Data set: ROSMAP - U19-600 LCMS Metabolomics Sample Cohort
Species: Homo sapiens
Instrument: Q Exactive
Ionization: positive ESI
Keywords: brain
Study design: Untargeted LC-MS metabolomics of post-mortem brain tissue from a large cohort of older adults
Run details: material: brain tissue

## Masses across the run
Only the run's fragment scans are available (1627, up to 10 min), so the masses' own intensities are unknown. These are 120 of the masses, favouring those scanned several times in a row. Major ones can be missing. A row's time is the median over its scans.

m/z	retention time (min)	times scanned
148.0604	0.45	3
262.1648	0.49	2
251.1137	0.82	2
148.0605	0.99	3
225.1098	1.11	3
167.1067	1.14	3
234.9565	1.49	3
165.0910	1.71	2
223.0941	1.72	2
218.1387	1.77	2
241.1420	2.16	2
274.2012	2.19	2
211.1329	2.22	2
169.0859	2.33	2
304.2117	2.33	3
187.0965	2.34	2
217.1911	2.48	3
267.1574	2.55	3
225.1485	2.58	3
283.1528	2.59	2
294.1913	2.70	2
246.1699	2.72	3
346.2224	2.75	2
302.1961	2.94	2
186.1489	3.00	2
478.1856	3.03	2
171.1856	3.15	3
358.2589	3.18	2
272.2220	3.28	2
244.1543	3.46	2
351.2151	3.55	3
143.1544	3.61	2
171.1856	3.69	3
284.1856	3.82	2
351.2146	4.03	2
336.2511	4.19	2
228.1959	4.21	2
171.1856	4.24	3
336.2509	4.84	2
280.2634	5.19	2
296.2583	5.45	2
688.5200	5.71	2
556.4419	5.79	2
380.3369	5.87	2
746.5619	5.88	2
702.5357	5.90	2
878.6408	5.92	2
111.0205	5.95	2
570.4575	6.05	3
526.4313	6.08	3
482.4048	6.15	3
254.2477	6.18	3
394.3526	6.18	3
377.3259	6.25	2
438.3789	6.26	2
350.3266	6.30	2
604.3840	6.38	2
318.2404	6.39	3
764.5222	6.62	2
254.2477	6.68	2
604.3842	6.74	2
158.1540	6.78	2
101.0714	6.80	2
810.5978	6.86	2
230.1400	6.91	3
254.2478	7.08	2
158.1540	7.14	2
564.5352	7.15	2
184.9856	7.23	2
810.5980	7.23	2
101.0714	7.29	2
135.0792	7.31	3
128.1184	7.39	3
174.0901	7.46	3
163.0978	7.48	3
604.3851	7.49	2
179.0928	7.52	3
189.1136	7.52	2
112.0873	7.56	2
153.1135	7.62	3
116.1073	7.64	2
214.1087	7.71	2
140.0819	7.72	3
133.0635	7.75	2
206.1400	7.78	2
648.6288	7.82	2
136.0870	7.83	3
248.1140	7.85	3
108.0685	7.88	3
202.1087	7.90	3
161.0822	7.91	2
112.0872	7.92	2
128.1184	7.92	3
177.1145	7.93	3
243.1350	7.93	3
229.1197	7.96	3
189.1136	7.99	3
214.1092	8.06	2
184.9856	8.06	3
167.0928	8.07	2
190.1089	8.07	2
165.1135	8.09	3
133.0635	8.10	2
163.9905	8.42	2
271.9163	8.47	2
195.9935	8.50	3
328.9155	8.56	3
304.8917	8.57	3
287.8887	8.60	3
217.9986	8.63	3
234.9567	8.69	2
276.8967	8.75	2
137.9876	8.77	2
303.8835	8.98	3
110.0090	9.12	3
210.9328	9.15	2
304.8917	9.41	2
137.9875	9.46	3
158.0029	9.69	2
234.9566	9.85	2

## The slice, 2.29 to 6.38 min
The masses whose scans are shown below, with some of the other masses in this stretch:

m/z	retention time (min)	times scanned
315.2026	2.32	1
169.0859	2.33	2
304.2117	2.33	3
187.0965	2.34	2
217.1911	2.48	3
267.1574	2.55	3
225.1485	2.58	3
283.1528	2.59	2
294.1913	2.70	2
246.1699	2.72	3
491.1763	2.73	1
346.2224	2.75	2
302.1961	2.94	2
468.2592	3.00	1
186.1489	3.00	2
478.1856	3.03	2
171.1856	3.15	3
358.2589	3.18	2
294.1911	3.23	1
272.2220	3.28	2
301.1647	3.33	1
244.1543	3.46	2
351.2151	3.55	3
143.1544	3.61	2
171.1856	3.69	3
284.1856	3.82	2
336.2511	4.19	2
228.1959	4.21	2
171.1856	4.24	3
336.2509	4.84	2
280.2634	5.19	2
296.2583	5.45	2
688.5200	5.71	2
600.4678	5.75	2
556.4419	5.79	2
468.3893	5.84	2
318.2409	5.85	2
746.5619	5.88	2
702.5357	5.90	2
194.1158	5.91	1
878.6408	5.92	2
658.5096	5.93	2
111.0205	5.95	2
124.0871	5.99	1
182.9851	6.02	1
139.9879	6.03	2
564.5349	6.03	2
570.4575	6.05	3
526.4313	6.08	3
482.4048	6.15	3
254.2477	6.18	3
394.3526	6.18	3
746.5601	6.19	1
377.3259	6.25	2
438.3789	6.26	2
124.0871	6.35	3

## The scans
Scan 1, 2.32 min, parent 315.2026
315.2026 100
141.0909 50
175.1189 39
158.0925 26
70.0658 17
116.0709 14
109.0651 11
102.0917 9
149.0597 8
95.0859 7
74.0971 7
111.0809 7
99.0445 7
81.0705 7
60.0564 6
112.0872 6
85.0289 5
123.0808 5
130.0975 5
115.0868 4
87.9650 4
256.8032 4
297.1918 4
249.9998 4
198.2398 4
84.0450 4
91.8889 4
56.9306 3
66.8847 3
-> Ion C14H27N4O4+, likely [M+H]+ of C14H26N4O4; structure open. Estimated probability 0.93.
Ranked candidates for C14H26N4O4 [M+H]+: CCCCC(=O)CCC(=O)NC(CCCNC(=N)N)C(=O)O (in silico) (13%); CCCCCC(=O)CC(=O)NC(CCCNC(=N)N)C(=O)O (in silico) (4%); CCCC(=O)CCCC(=O)NC(CCCNC(=N)N)C(=O)O (in silico) (3%); something else (80%)
Peak assignments: 70.0658 C4H8N+; 74.0971 C4H12N+; 81.0705 C6H9+; 84.0450 C4H6NO+; 85.0289 C4H5O2+; 95.0859 C7H11+; 99.0445 C5H7O2+; 102.0917 C5H12NO+; 109.0651 C7H9O+; 111.0809 C7H11O+; 112.0872 C5H10N3+; 115.0868 C5H11N2O+; 116.0709 C5H10NO2+; 123.0808 C8H11O+; 130.0975 C5H12N3O+; 141.0909 C8H13O2+; 149.0597 C9H9O2+; 158.0925 C6H12N3O2+; 175.1189 C6H15N4O2+; 315.2026 precursor

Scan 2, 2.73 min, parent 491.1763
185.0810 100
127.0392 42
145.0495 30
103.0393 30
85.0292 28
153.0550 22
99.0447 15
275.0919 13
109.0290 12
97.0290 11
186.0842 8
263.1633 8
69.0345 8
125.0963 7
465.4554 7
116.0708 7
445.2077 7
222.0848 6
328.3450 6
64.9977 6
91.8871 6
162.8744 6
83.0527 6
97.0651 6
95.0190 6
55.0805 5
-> Ion C21H31O13+, likely [M+H]+ of C21H30O13; structure open. Estimated probability 0.95.
Ranked candidates for C21H30O13 [M+H]+: COc1cc(OC2OC(COC(=O)CC(C)(O)CC(=O)O)C(O)C(O)C2O)cc(OC)c1OC (in silico) (21%); something else (79%)
Peak assignments: 69.0345 C4H5O+; 85.0292 C4H5O2+; 97.0290 C5H5O2+; 97.0651 C6H9O+; 99.0447 C5H7O2+; 103.0393 C4H7O3+; 109.0290 C6H5O2+; 125.0963 C8H13O+; 127.0392 C6H7O3+; 145.0495 C6H9O4+; 153.0550 C8H9O3+; 185.0810 C9H13O4+

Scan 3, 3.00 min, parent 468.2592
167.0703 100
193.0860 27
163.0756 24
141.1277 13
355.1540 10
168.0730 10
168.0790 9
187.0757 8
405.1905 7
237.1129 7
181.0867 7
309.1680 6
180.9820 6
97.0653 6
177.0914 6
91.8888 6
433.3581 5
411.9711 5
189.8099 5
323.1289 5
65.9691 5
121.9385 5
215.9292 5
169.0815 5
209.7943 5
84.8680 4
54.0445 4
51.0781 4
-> Ion C24H38NO8+, likely [M+NH4]+ of C24H34O8; structure open. Estimated probability 0.94.
Ranked candidates for C24H34O8 [M+NH4]+: COCC(Cc1cc(OC)c(O)c(OC)c1)C(COC)Cc1cc(OC)c(O)c(OC)c1 (in silico) (16%); something else (84%)
Peak assignments: 97.0653 C6H9O+; 141.1277 C9H17O+; 163.0756 C10H11O2+; 167.0703 C9H11O3+; 177.0914 C11H13O2+; 181.0867 C10H13O3+; 187.0757 C12H11O2+; 193.0860 C11H13O3+; 237.1129 C13H17O4+; 355.1540 C21H23O5+

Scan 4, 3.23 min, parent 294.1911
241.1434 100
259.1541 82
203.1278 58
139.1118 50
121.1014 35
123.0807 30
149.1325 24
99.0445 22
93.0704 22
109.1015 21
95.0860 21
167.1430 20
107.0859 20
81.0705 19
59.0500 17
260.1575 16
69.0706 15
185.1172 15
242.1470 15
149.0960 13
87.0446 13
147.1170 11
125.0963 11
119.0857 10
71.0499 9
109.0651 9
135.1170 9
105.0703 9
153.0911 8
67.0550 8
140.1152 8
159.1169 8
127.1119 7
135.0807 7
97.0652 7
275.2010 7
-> Ion C13H28NO6+, likely [M+NH4]+ of C13H24O6; structure open. Estimated probability 0.96.
Peak assignments: 59.0500 C3H7O+; 67.0550 C5H7+; 69.0706 C5H9+; 71.0499 C4H7O+; 81.0705 C6H9+; 87.0446 C4H7O2+; 93.0704 C7H9+; 95.0860 C7H11+; 97.0652 C6H9O+; 99.0445 C5H7O2+; 105.0703 C8H9+; 107.0859 C8H11+; 109.0651 C7H9O+; 109.1015 C8H13+; 119.0857 C9H11+; 121.1014 C9H13+; 123.0807 C8H11O+; 125.0963 C8H13O+; 127.1119 C8H15O+; 135.0807 C9H11O+; 135.1170 C10H15+; 139.1118 C9H15O+; 147.1170 C11H15+; 149.0960 C10H13O+; 149.1325 C11H17+; 153.0911 C9H13O2+; 159.1169 C12H15+; 167.1430 C11H19O+; 185.1172 C10H17O3+; 203.1278 C10H19O4+ (loss of C3H9NO2); 241.1434 C13H21O4+ (loss of 2 H2O + NH3); 259.1541 C13H23O5+ (loss of H2O + NH3)

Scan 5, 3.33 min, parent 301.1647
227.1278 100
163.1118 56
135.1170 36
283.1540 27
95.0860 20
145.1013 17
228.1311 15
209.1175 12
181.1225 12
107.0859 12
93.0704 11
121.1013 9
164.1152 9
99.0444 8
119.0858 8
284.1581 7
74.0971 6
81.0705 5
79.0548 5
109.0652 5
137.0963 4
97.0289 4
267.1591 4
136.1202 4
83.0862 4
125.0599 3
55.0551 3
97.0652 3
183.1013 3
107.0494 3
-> Ion C15H25O6+, likely [M+H]+ of C15H24O6; structure open. Estimated probability 0.73.
Peak assignments: 79.0548 C6H7+; 81.0705 C6H9+; 93.0704 C7H9+; 95.0860 C7H11+; 99.0444 C5H7O2+; 107.0859 C8H11+; 109.0652 C7H9O+; 119.0858 C9H11+; 121.1013 C9H13+; 135.1170 C10H15+; 137.0963 C9H13O+; 145.1013 C11H13+; 163.1118 C11H15O+; 181.1225 C11H17O2+; 209.1175 C12H17O3+ (loss of C3H8O3); 227.1278 C12H19O4+ (loss of C3H6O2); 283.1540 C15H23O5+ (loss of H2O)

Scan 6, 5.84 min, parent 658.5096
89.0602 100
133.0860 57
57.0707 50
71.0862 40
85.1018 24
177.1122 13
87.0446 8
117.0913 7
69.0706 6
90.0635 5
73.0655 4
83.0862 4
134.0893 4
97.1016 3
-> Tentatively C13-Alcohol-10-ethoxylate, CCCCCCCCCCCCCOCCOCCOCCOCCOCCOCCOCCOCCOCCOCCO or a related isomer (C33H68O11, [M+NH4]+). Estimated probability 0.52. Class: Organooxygen compounds.
Ranked candidates for C33H68O11 [M+NH4]+: C13-Alcohol-10-ethoxylate, CCCCCCCCCCCCCOCCOCCOCCOCCOCCOCCOCCOCCOCCOCCO (38%); CC(C)CCCCCCCCCCOCCOCCOCCOCCOCCOCCOCCOCCOCCOCCO (4%); something else (58%)
Peak assignments: 57.0707 C4H9+; 69.0706 C5H9+; 71.0862 C5H11+; 73.0655 C4H9O+; 85.1018 C6H13+; 87.0446 C4H7O2+; 89.0602 C4H9O2+; 117.0913 C6H13O2+; 133.0860 C6H13O3+; 177.1122 C8H17O4+

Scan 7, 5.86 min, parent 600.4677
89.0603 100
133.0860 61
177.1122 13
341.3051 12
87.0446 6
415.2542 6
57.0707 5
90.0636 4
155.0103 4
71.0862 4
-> [M+NH4]+ of C30H62O10; probably Polidocanol, CCCCCCCCCCCCOCCOCCOCCOCCOCCOCCOCCOCCOCCO or a near isomer. Estimated probability 0.85. Class: Organooxygen compounds.
Peak assignments: 57.0707 C4H9+; 87.0446 C4H7O2+; 89.0603 C4H9O2+; 133.0860 C6H13O3+; 177.1122 C8H17O4+; 415.2542 C18H39O10+

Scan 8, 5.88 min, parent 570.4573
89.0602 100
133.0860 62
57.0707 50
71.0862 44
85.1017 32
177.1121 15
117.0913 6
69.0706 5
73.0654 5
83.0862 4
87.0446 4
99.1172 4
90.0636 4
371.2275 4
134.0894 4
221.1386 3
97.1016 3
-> Tentatively CCCCCCCCCCCCCOCCOCCOCCOCCOCCOCCOCCOCCO or a related isomer (C29H60O9, [M+NH4]+). Estimated probability 0.52. Class: Organooxygen compounds.
Ranked candidates for C29H60O9 [M+NH4]+: CCCCCCCCCCCCCOCCOCCOCCOCCOCCOCCOCCOCCO (41%); CC(C)CCCCCCCCCCOCCOCCOCCOCCOCCOCCOCCOCCO (10%); something else (49%)
Peak assignments: 57.0707 C4H9+; 69.0706 C5H9+; 71.0862 C5H11+; 73.0654 C4H9O+; 83.0862 C6H11+; 85.1017 C6H13+; 87.0446 C4H7O2+; 89.0602 C4H9O2+; 99.1172 C7H15+; 117.0913 C6H13O2+; 133.0860 C6H13O3+; 177.1121 C8H17O4+

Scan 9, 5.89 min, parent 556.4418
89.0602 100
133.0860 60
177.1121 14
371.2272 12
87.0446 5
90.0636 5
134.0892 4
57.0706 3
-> [M+NH4]+ of C28H58O9; probably Octaethylene glycol monododecyl ether, CCCCCCCCCCCCOCCOCCOCCOCCOCCOCCOCCOCCO or a near isomer. Estimated probability 0.74.
Peak assignments: 87.0446 C4H7O2+; 89.0602 C4H9O2+; 133.0860 C6H13O3+; 177.1121 C8H17O4+

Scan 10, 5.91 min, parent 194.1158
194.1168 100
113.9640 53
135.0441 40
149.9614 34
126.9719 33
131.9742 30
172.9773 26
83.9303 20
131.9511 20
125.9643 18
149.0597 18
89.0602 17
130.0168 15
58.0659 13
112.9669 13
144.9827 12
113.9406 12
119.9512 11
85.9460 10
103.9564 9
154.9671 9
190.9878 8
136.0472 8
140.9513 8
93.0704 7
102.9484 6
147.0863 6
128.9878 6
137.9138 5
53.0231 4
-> Likely inorganic or metal-containing ion. This scan alone may not settle the call. Estimated probability 0.78.

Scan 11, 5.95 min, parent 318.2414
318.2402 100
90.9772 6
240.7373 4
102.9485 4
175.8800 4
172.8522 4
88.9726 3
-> Ion formula probably C18H33NNaO2+. This ion alone may not settle the call.

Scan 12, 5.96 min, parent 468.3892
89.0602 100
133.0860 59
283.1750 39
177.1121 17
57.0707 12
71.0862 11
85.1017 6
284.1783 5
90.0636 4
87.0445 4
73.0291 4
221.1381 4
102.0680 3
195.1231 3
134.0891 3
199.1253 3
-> Ion C24H54NO7+, likely [M+NH4]+ of C24H50O7; structure open. Estimated probability 0.82. Class: Organooxygen compounds.
Ranked candidates for C24H50O7 [M+NH4]+: Hexaethylene glycol monododecyl ether, CCCCCCCCCCCCOCCOCCOCCOCCOCCOCCO (38%); CCCCCCCCCCC(C)OCCOCCOCCOCCOCCOCCO (in silico) (5%); something else (57%)
Peak assignments: 57.0707 C4H9+; 71.0862 C5H11+; 85.1017 C6H13+

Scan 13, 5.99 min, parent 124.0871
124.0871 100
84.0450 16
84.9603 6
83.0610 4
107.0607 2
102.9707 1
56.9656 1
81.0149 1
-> Ion formula probably C6H10N3+.

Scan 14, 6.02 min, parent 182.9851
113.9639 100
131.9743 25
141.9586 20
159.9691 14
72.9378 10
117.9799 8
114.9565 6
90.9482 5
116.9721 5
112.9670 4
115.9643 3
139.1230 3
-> Likely inorganic or metal-containing ion. Estimated probability 0.80.

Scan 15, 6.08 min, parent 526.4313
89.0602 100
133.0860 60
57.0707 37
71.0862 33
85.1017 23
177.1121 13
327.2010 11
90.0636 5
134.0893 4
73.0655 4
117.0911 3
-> Tentatively CCCCCCCCCCCCCOCCOCCOCCOCCOCCOCCOCCO or a related isomer (C27H56O8, [M+NH4]+). Estimated probability 0.69.
Peak assignments: 57.0707 C4H9+; 71.0862 C5H11+; 85.1017 C6H13+

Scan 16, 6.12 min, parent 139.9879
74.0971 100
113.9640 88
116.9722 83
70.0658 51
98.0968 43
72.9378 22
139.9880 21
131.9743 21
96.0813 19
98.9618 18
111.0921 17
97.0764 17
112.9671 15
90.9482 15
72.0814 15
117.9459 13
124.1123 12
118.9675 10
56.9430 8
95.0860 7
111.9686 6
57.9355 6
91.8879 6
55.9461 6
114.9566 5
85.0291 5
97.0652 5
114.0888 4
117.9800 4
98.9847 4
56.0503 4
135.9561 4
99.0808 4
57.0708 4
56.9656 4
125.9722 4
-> Likely inorganic or metal-containing ion. This scan alone may not settle the call. Estimated probability 0.78.

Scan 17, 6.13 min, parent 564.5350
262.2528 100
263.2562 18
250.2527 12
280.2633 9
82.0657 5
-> A weak lead: Cer 36:2;O2, C36H69NO3, [M+H]+. Estimated probability 0.52.
Peak assignments: 82.0657 C5H8N+; 262.2528 C18H32N+; 280.2633 C18H34NO+

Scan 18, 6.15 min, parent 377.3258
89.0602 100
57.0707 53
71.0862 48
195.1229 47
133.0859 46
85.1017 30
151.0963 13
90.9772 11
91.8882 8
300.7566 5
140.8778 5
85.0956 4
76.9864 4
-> Tentatively 2-[2-[2-(2-tridecoxyethoxy)ethoxy]ethoxy]ethanol, CCCCCCCCCCCCCOCCOCCOCCOCCO or a related isomer (C21H44O5, [M+H]+). Estimated probability 0.58. Class: Organooxygen compounds.
Peak assignments: 57.0707 C4H9+; 71.0862 C5H11+; 85.1017 C6H13+; 151.0963 C6H15O4+; 195.1229 C8H19O5+

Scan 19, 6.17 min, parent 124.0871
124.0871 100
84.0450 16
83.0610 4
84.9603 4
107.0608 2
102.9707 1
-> Ion formula probably C6H10N3+.

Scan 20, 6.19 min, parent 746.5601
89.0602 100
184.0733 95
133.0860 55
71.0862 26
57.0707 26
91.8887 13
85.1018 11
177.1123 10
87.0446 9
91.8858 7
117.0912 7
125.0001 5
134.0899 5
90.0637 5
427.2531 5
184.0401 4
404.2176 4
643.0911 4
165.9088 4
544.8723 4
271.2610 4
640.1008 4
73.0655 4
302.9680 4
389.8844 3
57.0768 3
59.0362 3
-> By mass alone: 133.0860 C6H13O3+, 117.0912 C6H13O2+, 89.0602 C4H9O2+, 87.0446 C4H7O2+, 85.1018 C6H13+. Often a marker: 133.0860 (polyethylene glycol unit), 89.0602 (polyethylene glycol unit); isomers are possible.

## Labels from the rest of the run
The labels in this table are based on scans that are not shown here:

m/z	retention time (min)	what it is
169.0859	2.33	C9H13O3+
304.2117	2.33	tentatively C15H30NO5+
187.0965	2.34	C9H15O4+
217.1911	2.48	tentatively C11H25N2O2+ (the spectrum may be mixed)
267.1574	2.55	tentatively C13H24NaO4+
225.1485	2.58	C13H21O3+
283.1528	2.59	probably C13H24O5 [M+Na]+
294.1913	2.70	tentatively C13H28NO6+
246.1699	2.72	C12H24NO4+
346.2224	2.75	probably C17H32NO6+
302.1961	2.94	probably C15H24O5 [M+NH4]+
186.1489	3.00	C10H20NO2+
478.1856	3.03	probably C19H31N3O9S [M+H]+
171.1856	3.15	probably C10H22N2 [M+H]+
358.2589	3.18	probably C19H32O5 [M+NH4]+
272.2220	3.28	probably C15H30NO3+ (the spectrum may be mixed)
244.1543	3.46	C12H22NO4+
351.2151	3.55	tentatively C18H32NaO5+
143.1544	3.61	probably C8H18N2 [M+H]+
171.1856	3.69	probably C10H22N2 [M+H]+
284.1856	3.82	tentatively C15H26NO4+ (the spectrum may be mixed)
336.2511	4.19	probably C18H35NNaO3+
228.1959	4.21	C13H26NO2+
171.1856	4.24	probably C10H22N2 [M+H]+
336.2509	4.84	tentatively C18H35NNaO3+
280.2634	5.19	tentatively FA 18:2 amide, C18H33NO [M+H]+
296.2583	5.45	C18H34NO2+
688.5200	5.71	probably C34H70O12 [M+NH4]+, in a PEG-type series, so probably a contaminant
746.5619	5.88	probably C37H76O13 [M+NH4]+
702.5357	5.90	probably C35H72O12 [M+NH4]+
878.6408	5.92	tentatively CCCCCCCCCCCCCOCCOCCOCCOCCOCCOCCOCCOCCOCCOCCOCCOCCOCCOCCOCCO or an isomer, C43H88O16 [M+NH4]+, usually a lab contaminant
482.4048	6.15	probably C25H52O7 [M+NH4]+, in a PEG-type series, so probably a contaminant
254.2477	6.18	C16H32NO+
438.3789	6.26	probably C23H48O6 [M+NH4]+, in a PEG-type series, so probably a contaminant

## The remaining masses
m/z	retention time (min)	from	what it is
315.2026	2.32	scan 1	probably C14H26N4O4 [M+H]+
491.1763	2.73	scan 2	probably C21H30O13 [M+H]+
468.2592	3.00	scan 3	probably C24H34O8 [M+NH4]+
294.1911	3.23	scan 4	probably C13H24O6 [M+NH4]+
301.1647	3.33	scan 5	probably C15H24O6 [M+H]+
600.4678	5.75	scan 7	likely Polidocanol or an isomer, C30H62O10 [M+NH4]+, usually a lab contaminant
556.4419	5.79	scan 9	likely Octaethylene glycol monododecyl ether or an isomer, C28H58O9 [M+NH4]+, usually a lab contaminant
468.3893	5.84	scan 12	probably C24H50O7 [M+NH4]+, in a PEG-type series, so probably a contaminant
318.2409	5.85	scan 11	tentatively C18H33NNaO2+
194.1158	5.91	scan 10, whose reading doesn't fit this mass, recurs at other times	not assigned (perhaps background, or a peak's tail)
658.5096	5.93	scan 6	tentatively C13-Alcohol-10-ethoxylate or an isomer, C33H68O11 [M+NH4]+, usually a lab contaminant
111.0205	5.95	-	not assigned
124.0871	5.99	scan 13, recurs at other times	tentatively C6H10N3+ (perhaps background, or a peak's tail)
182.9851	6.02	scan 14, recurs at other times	probably an inorganic or metal-containing ion (perhaps background, or a peak's tail)
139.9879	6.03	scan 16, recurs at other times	probably an inorganic or metal-containing ion (perhaps background, or a peak's tail)
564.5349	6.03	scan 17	tentatively Cer 36:2;O2, C36H69NO3 [M+H]+
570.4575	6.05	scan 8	tentatively CCCCCCCCCCCCCOCCOCCOCCOCCOCCOCCOCCOCCO or an isomer, C29H60O9 [M+NH4]+, usually a lab contaminant
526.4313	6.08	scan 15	tentatively CCCCCCCCCCCCCOCCOCCOCCOCCOCCOCCOCCO or an isomer, C27H56O8 [M+NH4]+, usually a lab contaminant
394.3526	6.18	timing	probably [M+NH4]+ of the molecule that gives 377.3259 (C21H44O5), usually a lab contaminant
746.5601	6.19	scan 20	not assigned
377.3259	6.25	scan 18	tentatively 2-[2-[2-(2-tridecoxyethoxy)ethoxy]ethoxy]ethanol or an isomer, C21H44O5 [M+H]+, usually a lab contaminant
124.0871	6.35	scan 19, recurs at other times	tentatively C6H10N3+ (perhaps background, or a peak's tail)

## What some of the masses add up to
- At 6.25 min, 2 masses probably come from one molecule, tentatively 2-[2-[2-(2-tridecoxyethoxy)ethoxy]ethoxy]ethanol or an isomer (C21H44O5), usually a lab contaminant: 377.3259 [M+H]+ and 394.3526 [M+NH4]+.